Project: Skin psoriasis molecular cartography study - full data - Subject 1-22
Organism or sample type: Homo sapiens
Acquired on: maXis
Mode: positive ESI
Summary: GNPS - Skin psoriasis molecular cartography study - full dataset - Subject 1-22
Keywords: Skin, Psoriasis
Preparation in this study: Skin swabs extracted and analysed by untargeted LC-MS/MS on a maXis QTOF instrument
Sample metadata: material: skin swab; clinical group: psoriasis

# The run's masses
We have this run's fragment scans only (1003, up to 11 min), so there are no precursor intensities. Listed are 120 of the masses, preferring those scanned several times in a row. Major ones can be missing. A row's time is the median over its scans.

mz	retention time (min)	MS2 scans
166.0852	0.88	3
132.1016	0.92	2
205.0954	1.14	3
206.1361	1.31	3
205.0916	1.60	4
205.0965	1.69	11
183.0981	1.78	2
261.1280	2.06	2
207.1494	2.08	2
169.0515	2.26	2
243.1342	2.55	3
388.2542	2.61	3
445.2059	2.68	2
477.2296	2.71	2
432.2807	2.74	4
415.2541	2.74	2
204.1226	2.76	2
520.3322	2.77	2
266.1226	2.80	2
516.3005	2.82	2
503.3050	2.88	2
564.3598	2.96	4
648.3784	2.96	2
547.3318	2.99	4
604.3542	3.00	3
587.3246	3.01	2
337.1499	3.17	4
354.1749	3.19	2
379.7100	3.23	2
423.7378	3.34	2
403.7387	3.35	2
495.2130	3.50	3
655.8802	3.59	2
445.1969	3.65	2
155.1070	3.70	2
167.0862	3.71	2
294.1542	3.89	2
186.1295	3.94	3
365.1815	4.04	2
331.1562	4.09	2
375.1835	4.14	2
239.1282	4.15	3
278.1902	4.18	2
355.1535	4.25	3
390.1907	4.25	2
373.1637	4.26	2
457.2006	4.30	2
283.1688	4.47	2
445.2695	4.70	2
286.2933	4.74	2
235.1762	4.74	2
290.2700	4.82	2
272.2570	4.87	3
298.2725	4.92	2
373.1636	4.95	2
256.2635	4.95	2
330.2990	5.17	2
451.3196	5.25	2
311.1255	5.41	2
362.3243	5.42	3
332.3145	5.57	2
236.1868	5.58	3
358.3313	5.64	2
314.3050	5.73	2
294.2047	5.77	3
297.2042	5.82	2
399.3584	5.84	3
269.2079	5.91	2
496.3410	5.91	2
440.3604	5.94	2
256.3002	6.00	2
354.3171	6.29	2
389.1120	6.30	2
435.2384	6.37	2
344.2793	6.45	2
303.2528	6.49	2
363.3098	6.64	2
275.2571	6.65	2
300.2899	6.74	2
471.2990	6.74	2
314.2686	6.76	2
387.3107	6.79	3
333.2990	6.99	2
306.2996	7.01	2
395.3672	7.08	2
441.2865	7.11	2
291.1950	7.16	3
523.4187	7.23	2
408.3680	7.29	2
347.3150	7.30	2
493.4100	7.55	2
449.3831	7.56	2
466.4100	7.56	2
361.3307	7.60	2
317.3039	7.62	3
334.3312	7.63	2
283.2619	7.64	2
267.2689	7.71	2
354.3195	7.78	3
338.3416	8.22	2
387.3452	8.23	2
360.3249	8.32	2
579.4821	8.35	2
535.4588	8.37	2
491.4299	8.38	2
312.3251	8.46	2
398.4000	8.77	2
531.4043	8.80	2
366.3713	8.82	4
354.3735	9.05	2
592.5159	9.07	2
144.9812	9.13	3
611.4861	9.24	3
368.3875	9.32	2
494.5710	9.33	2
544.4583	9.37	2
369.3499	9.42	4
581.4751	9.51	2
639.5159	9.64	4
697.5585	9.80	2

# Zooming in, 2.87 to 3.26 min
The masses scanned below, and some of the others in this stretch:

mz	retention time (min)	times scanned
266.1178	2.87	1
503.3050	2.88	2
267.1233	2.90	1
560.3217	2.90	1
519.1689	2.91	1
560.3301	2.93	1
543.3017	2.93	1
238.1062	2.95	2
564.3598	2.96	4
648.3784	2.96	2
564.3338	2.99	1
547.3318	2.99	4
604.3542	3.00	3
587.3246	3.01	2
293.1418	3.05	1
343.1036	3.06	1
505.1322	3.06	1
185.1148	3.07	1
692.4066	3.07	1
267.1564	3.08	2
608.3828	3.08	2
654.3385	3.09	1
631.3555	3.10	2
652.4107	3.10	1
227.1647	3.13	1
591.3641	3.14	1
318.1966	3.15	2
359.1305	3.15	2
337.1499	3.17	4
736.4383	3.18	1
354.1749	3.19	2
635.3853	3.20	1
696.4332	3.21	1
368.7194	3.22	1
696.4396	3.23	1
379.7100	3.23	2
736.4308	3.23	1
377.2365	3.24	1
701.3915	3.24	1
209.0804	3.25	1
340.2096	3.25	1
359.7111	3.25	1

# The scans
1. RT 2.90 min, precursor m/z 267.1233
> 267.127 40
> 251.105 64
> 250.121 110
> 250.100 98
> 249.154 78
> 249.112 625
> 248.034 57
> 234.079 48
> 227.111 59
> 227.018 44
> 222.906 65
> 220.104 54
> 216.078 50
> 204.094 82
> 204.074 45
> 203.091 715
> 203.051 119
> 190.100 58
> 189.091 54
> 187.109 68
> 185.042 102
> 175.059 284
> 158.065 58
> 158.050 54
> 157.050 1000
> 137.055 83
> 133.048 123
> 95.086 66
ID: Ion formula probably C14H19O5+. Another ion of the same compound would help confirm this. Estimated probability 0.78.
Annotated peaks:
  250.121 = C14H18O4+•
  249.112 = C14H17O4+ loss of H2O
  203.091 = C9H15O5+ loss of C5H4
  189.091 = C12H13O2+ loss of C2H6O3
  175.059 = C7H11O5+ loss of C7H8
  157.050 = C7H9O4+
  133.048 = C5H9O4+
  95.086 = C7H11+

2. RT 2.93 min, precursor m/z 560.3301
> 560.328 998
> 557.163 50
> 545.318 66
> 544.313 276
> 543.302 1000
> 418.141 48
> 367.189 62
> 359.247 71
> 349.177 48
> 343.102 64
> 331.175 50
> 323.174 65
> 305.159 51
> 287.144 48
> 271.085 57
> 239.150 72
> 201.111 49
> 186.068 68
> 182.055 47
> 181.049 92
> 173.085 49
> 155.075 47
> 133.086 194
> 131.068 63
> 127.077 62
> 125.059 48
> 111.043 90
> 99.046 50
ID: Losses from the precursor: NH3 to 543.302. Candidate ion formulas, none certain: C30H46N3O7+ 0.33. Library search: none.

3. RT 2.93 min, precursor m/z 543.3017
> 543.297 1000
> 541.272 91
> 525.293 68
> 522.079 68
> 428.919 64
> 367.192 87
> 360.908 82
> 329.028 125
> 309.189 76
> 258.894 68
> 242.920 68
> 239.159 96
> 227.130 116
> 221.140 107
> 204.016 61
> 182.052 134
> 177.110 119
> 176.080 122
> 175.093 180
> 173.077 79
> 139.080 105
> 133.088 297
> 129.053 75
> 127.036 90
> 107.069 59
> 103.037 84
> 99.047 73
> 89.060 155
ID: Fragments with one fitting formula: 107.069 C4H11O3+, 89.060 C4H9O2+. Possible markers: 89.060 (polyethylene glycol unit). Formula: undetermined. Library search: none.

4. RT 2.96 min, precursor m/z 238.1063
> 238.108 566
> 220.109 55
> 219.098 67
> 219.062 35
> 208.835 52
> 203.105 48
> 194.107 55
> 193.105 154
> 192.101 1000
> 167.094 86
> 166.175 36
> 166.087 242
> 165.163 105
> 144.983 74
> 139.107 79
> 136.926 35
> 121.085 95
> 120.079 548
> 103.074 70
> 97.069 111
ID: Tentatively N-lactoyl-phenylalanine, CC(O)C(=O)NC(Cc1ccccc1)C(=O)O (C12H15NO4, [M+H]+). A better scan would help confirm this. Estimated probability 0.57.
Chance of each structure for C12H15NO4 [M+H]+:
  N-lactoyl-phenylalanine, CC(O)C(=O)NC(Cc1ccccc1)C(=O)O 0.57
  3-hydroxypropionyl phenylalanine, O=C(CCO)NC(Cc1ccccc1)C(=O)O 0.06
  not listed 0.37
Annotated peaks:
  238.108 = C12H16NO4+ precursor
  192.101 = C11H14NO2+ loss of CH2O2
  166.087 = C9H12NO2+ loss of C3H4O2
  120.079 = C8H10N+
  103.074 = C5H11O2+

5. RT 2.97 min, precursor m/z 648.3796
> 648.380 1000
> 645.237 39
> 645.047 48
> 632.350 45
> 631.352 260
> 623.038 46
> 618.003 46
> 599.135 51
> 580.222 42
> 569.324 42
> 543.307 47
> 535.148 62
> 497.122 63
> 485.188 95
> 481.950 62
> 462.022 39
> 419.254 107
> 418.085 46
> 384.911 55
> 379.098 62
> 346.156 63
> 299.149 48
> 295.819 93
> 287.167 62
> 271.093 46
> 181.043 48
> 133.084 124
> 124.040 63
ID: The ion is C28H58NO15+. A better scan would help confirm this.

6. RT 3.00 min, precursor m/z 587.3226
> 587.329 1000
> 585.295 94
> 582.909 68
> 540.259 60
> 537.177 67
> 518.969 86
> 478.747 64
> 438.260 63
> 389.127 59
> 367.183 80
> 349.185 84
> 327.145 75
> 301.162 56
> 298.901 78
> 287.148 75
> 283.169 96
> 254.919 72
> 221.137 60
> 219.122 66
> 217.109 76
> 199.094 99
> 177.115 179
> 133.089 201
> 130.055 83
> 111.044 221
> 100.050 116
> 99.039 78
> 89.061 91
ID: Ion formula probably C26H51O14+. Another ion of the same compound would help confirm this.

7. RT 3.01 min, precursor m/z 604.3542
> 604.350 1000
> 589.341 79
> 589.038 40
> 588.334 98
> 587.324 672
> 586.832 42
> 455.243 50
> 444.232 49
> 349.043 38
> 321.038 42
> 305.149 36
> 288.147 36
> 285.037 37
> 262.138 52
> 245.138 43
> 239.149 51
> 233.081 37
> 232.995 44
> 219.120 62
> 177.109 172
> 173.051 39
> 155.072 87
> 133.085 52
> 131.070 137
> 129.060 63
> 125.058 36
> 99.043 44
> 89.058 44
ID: Ion C26H54NO14+, likely [M+NH4]+ of C26H50O14; structure open. A better scan would help confirm this. Estimated probability 0.86.
Chance of each structure for C26H50O14 [M+NH4]+:
  OCCOCCOCCOCCOCCOC1COC2C(OCCOCCOCCOCCOCCO)COC12 (in silico) 0.08
  O=C(CCCCC(=O)OCCOCCOCCOCCOCCO)OCCOCCOCCOCCOCCO (in silico) 0.03
  not listed 0.89
Annotated peaks:
  604.350 = C26H54NO14+ precursor
  587.324 = C26H51O14+ loss of NH3
  245.138 = C12H21O5+
  239.149 = C10H23O6+
  233.081 = C13H13O4+
  155.072 = C11H9N+•
  133.085 = C6H13O3+
  131.070 = C6H11O3+
  99.043 = C5H7O2+
  89.058 = C4H9O2+

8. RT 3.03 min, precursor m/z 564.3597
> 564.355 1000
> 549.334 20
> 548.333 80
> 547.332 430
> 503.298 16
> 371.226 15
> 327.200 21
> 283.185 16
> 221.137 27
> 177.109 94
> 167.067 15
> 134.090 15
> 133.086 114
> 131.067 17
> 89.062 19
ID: [M+NH4]+ of C24H50O13, probably dodecaethylene glycol, OCCOCCOCCOCCOCCOCCOCCOCCOCCOCCOCCOCCO. A better scan would help confirm this. Estimated probability 0.80.
Chance of each structure for C24H50O13 [M+NH4]+:
  dodecaethylene glycol, OCCOCCOCCOCCOCCOCCOCCOCCOCCOCCOCCOCCO 0.80
  not listed 0.20
Annotated peaks:
  564.355 = C24H54NO13+ precursor
  547.332 = C24H51O13+ loss of NH3
  327.200 = C14H31O8+ from *OCCOCCOCCOCCOCCOCCOCCO
  221.137 = C10H21O5+ from *CCOCCOCCOCCOCCO
  133.086 = C6H13O3+ from *CCOCCOCCO

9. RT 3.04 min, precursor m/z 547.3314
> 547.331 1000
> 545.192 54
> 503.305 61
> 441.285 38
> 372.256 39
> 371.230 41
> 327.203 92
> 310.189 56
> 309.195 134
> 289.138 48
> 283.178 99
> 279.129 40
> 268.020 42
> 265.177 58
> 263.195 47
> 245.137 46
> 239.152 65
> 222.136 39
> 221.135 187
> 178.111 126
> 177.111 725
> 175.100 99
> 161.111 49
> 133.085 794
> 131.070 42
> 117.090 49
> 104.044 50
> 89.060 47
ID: Comes out with scan 8, and together they fit one molecule, C24H50O13, as [M+NH4]+ there and [M+H]+ here. [M+H]+ of C24H50O13, probably dodecaethylene glycol, OCCOCCOCCOCCOCCOCCOCCOCCOCCOCCOCCOCCO. Estimated probability 0.79.
Chance of each structure for C24H50O13 [M+H]+:
  dodecaethylene glycol, OCCOCCOCCOCCOCCOCCOCCOCCOCCOCCOCCOCCO 0.79
  OCCOCCOCCOCCOCCOCCCCOCCOCCOCCOCCOCCOO 0.07
  not listed 0.14
Annotated peaks:
  547.331 = C24H51O13+ precursor
  503.305 = C22H47O12+ loss of C2H4O
  265.177 = C16H25O3+
  245.137 = C12H21O5+
  177.111 = C8H17O4+ from *CCOCCOCCOCCO
  133.085 = C6H13O3+ from *CCOCCOCCO
  131.070 = C6H11O3+
  117.090 = C6H13O2+
  89.060 = C4H9O2+ from *CCOCCO

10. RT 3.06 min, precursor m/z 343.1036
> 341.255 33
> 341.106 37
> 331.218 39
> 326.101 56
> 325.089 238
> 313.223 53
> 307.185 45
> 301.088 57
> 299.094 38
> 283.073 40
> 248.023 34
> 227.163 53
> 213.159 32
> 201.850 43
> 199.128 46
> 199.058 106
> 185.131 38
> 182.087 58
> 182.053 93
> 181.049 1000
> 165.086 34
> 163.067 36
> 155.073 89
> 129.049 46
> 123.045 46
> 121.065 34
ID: Ion formula probably C15H19O9+. Estimated probability 0.58.
Annotated peaks:
  325.089 = C15H17O8+ loss of H2O
  181.049 = C9H9O4+

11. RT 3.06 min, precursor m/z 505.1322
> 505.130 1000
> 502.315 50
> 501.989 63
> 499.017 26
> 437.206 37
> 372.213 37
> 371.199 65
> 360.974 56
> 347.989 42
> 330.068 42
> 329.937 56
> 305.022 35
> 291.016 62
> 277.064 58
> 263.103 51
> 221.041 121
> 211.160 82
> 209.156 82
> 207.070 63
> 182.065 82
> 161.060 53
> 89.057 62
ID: Ion formula probably C22H26NaO12+. A better scan would help confirm this.

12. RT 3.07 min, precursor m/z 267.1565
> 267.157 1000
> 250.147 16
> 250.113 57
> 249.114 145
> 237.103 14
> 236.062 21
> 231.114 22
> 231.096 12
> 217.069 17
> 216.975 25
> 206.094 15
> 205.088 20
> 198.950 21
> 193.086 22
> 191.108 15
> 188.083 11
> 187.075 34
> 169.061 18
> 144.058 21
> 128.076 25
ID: The ion is C13H24NaO4+. A better scan would help confirm this.

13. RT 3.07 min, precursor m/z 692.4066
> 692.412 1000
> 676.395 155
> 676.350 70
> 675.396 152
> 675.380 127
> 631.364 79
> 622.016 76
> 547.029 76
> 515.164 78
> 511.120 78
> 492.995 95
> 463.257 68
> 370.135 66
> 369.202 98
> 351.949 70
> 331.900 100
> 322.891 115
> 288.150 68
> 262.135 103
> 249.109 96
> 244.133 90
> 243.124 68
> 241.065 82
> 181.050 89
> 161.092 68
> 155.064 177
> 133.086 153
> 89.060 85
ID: Losses from the precursor: NH3 to 675.380. Fragments with one fitting formula: 133.086 C6H13O3+, 89.060 C4H9O2+. Possible markers: 133.086 (polyethylene glycol unit), 89.060 (polyethylene glycol unit). Formula: undetermined. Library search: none.

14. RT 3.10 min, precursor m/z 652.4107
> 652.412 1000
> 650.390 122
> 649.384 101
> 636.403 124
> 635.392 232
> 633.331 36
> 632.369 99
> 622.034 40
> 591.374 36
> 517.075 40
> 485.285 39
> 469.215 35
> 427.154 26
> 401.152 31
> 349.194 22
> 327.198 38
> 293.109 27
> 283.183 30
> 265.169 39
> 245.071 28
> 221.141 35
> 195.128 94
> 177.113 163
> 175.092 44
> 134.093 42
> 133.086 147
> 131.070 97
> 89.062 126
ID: Ion formula probably C28H62NO15+.

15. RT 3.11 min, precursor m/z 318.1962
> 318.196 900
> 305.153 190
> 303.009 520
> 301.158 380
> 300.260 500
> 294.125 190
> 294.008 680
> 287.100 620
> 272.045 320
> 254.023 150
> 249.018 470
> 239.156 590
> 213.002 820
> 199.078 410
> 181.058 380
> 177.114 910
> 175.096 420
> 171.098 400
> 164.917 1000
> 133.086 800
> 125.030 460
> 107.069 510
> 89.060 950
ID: Fragments with one fitting formula: 107.069 C4H11O3+, 89.060 C4H9O2+. Possible markers: 89.060 (polyethylene glycol unit). Formula: undetermined. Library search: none.

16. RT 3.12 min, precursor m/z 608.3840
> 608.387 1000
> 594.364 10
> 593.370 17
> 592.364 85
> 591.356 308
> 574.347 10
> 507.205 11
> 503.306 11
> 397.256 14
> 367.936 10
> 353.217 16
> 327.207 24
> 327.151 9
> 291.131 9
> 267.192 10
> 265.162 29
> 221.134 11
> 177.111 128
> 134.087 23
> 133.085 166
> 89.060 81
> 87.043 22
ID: [M+NH4]+ of C26H54O14, probably HO-PEG13-OH, OCCOCCOCCOCCOCCOCCOCCOCCOCCOCCOCCOCCOCCO. Estimated probability 0.83.
Chance of each structure for C26H54O14 [M+NH4]+:
  HO-PEG13-OH, OCCOCCOCCOCCOCCOCCOCCOCCOCCOCCOCCOCCOCCO 0.83
  not listed 0.17
Annotated peaks:
  608.387 = C26H58NO14+ precursor
  591.356 = C26H55O14+ loss of NH3
  265.162 = C12H25O6+ from *CCOCCOCCOCCOCCOCCO
  177.111 = C8H17O4+ from *CCOCCOCCOCCO
  133.085 = C6H13O3+ from *CCOCCOCCO
  89.060 = C4H9O2+ from *CCOCCO

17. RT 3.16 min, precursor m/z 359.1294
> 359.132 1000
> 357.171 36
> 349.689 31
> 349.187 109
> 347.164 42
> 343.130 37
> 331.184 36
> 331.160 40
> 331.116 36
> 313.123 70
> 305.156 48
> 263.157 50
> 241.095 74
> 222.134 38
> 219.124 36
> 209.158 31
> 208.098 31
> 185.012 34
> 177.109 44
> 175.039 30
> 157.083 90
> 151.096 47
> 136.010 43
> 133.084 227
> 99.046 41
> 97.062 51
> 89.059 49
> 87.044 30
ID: Ion formula probably C14H24NaO9+. Another ion of the same compound would help confirm this.

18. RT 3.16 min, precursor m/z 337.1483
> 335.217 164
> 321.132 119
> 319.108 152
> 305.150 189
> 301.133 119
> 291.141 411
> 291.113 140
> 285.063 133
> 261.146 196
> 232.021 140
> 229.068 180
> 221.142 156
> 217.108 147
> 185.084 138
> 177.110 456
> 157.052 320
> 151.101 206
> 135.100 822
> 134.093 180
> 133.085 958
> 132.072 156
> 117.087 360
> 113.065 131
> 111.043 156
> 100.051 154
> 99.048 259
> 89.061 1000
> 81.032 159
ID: The ion is C14H25O9+. A better scan would help confirm this. Some main peaks are unassigned, so the spectrum may be mixed.

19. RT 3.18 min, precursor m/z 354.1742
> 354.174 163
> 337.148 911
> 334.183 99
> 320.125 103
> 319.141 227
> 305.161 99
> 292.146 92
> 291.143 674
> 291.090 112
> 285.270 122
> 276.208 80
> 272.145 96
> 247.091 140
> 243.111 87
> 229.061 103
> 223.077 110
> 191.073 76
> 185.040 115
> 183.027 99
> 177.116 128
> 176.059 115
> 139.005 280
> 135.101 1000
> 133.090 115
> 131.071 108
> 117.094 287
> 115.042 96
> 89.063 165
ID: Ion C14H28NO9+, likely [M+NH4]+ of C14H24O9; structure open. A better scan would help confirm this. Estimated probability 0.86.
Chance of each structure for C14H24O9 [M+NH4]+:
  CCOCCOCCOC(=O)CC(O)(CC(=O)OCC)C(=O)O 0.39
  not listed 0.61
Annotated peaks:
  354.174 = C14H28NO9+ precursor
  337.148 = C14H25O9+ loss of NH3
  291.143 = C13H23O7+ loss of CH5NO2
  183.027 = C8H7O5+
  135.101 = C6H15O3+
  131.071 = C6H11O3+

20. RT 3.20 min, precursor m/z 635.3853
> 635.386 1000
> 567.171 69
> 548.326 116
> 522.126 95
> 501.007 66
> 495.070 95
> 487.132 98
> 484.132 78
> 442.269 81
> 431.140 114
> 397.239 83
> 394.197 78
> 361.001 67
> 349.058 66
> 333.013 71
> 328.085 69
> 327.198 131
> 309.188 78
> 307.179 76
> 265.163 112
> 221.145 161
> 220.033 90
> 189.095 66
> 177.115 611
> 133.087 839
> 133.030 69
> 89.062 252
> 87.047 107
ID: Ion formula probably C28H59O15+. A better scan would help confirm this.

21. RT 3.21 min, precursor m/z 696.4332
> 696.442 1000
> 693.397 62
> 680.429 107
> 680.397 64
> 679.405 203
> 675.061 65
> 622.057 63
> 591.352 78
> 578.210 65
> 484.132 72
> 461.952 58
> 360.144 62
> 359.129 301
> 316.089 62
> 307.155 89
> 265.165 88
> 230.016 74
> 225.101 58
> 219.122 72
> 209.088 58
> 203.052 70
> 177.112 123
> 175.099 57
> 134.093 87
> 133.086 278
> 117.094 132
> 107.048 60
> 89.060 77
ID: Losses from the precursor: NH3 to 679.405. Fragments with one fitting formula: 89.060 C4H9O2+. Possible markers: 89.060 (polyethylene glycol unit). Formula: undetermined. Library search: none.

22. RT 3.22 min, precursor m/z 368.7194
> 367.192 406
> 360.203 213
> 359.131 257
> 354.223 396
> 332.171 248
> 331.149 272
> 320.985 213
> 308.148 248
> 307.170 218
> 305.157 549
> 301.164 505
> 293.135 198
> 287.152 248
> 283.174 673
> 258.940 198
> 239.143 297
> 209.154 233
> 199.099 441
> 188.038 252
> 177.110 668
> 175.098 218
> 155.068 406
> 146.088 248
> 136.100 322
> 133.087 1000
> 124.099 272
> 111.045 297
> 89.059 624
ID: Fragments with one fitting formula: 111.045 C6H7O2+, 89.059 C4H9O2+. Possible markers: 89.059 (polyethylene glycol unit). Formula: undetermined. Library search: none.

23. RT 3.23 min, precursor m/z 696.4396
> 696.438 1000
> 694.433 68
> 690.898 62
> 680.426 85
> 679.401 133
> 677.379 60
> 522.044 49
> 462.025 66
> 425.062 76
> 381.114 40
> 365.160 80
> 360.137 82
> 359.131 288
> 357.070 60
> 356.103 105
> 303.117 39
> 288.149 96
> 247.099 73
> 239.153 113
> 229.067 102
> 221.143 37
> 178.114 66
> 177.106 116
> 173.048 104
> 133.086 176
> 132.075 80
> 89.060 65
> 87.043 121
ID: Ion formula probably C30H66NO16+. A better scan would help confirm this.

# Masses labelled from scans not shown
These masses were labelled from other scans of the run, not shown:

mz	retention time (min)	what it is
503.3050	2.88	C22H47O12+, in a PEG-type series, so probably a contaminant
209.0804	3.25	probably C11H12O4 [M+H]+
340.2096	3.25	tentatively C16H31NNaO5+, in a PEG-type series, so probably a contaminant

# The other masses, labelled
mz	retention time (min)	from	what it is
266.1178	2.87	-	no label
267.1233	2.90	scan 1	tentatively C14H19O5+
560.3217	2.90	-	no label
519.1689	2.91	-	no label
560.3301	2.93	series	likely a PEG-type polymer or detergent, in a series 44.026 Da apart in neutral mass
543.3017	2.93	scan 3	no label
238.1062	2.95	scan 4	tentatively N-lactoyl-phenylalanine, C12H15NO4 [M+H]+
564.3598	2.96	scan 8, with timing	probably [M+NH4]+ of the molecule that gives 547.3318 (likely dodecaethylene glycol), usually a lab contaminant
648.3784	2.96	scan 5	probably C28H58NO15+, in a PEG-type series, so probably a contaminant
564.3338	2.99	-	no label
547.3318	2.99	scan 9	likely dodecaethylene glycol, C24H50O13 [M+H]+, usually a lab contaminant
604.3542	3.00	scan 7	probably C26H50O14 [M+NH4]+, in a PEG-type series, so probably a contaminant
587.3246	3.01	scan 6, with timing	probably [M+H]+ of the molecule that gives 604.3542 (C26H50O14), in a PEG-type series, so probably a contaminant
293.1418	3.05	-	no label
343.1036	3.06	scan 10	tentatively C15H19O9+
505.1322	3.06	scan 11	tentatively C22H26NaO12+
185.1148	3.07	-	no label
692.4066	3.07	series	likely a PEG-type polymer or detergent, in a series 44.026 Da apart in neutral mass
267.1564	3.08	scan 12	probably C13H24NaO4+
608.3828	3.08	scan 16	likely HO-PEG13-OH, C26H54O14 [M+NH4]+, usually a lab contaminant
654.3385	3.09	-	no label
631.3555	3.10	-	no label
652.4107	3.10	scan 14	tentatively C28H62NO15+, in a PEG-type series, so probably a contaminant
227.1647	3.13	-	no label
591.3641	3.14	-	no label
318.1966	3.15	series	likely a PEG-type polymer or detergent, in a series 44.026 Da apart in neutral mass
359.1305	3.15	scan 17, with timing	probably [M+Na]+ of the molecule that gives 354.1749 (C14H24O9)
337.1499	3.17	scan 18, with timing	probably [M+H]+ of the molecule that gives 354.1749 (C14H24O9)
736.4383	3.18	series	likely a PEG-type polymer or detergent, in a series 44.026 Da apart in neutral mass
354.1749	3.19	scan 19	probably C14H24O9 [M+NH4]+
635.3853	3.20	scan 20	tentatively C28H59O15+
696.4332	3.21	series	likely a PEG-type polymer or detergent, in a series 44.026 Da apart in neutral mass
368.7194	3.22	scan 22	no label
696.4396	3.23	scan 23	tentatively C30H66NO16+, in a PEG-type series, so probably a contaminant
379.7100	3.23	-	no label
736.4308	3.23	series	likely a PEG-type polymer or detergent, in a series 44.026 Da apart in neutral mass
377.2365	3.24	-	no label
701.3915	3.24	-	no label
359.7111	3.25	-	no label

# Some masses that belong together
- At 2.99 min, 2 masses probably come from one molecule, likely dodecaethylene glycol (C24H50O13), usually a lab contaminant: 547.3318 [M+H]+ and 564.3598 [M+NH4]+.
- At 3.00 min, 2 masses probably come from one molecule, C26H50O14, in a PEG-type series, so probably a contaminant: 604.3542 [M+NH4]+ and 587.3246 [M+H]+.
- At 3.19 min, 3 masses probably come from one molecule, C14H24O9: 354.1749 [M+NH4]+, 337.1499 [M+H]+ and 359.1305 [M+Na]+.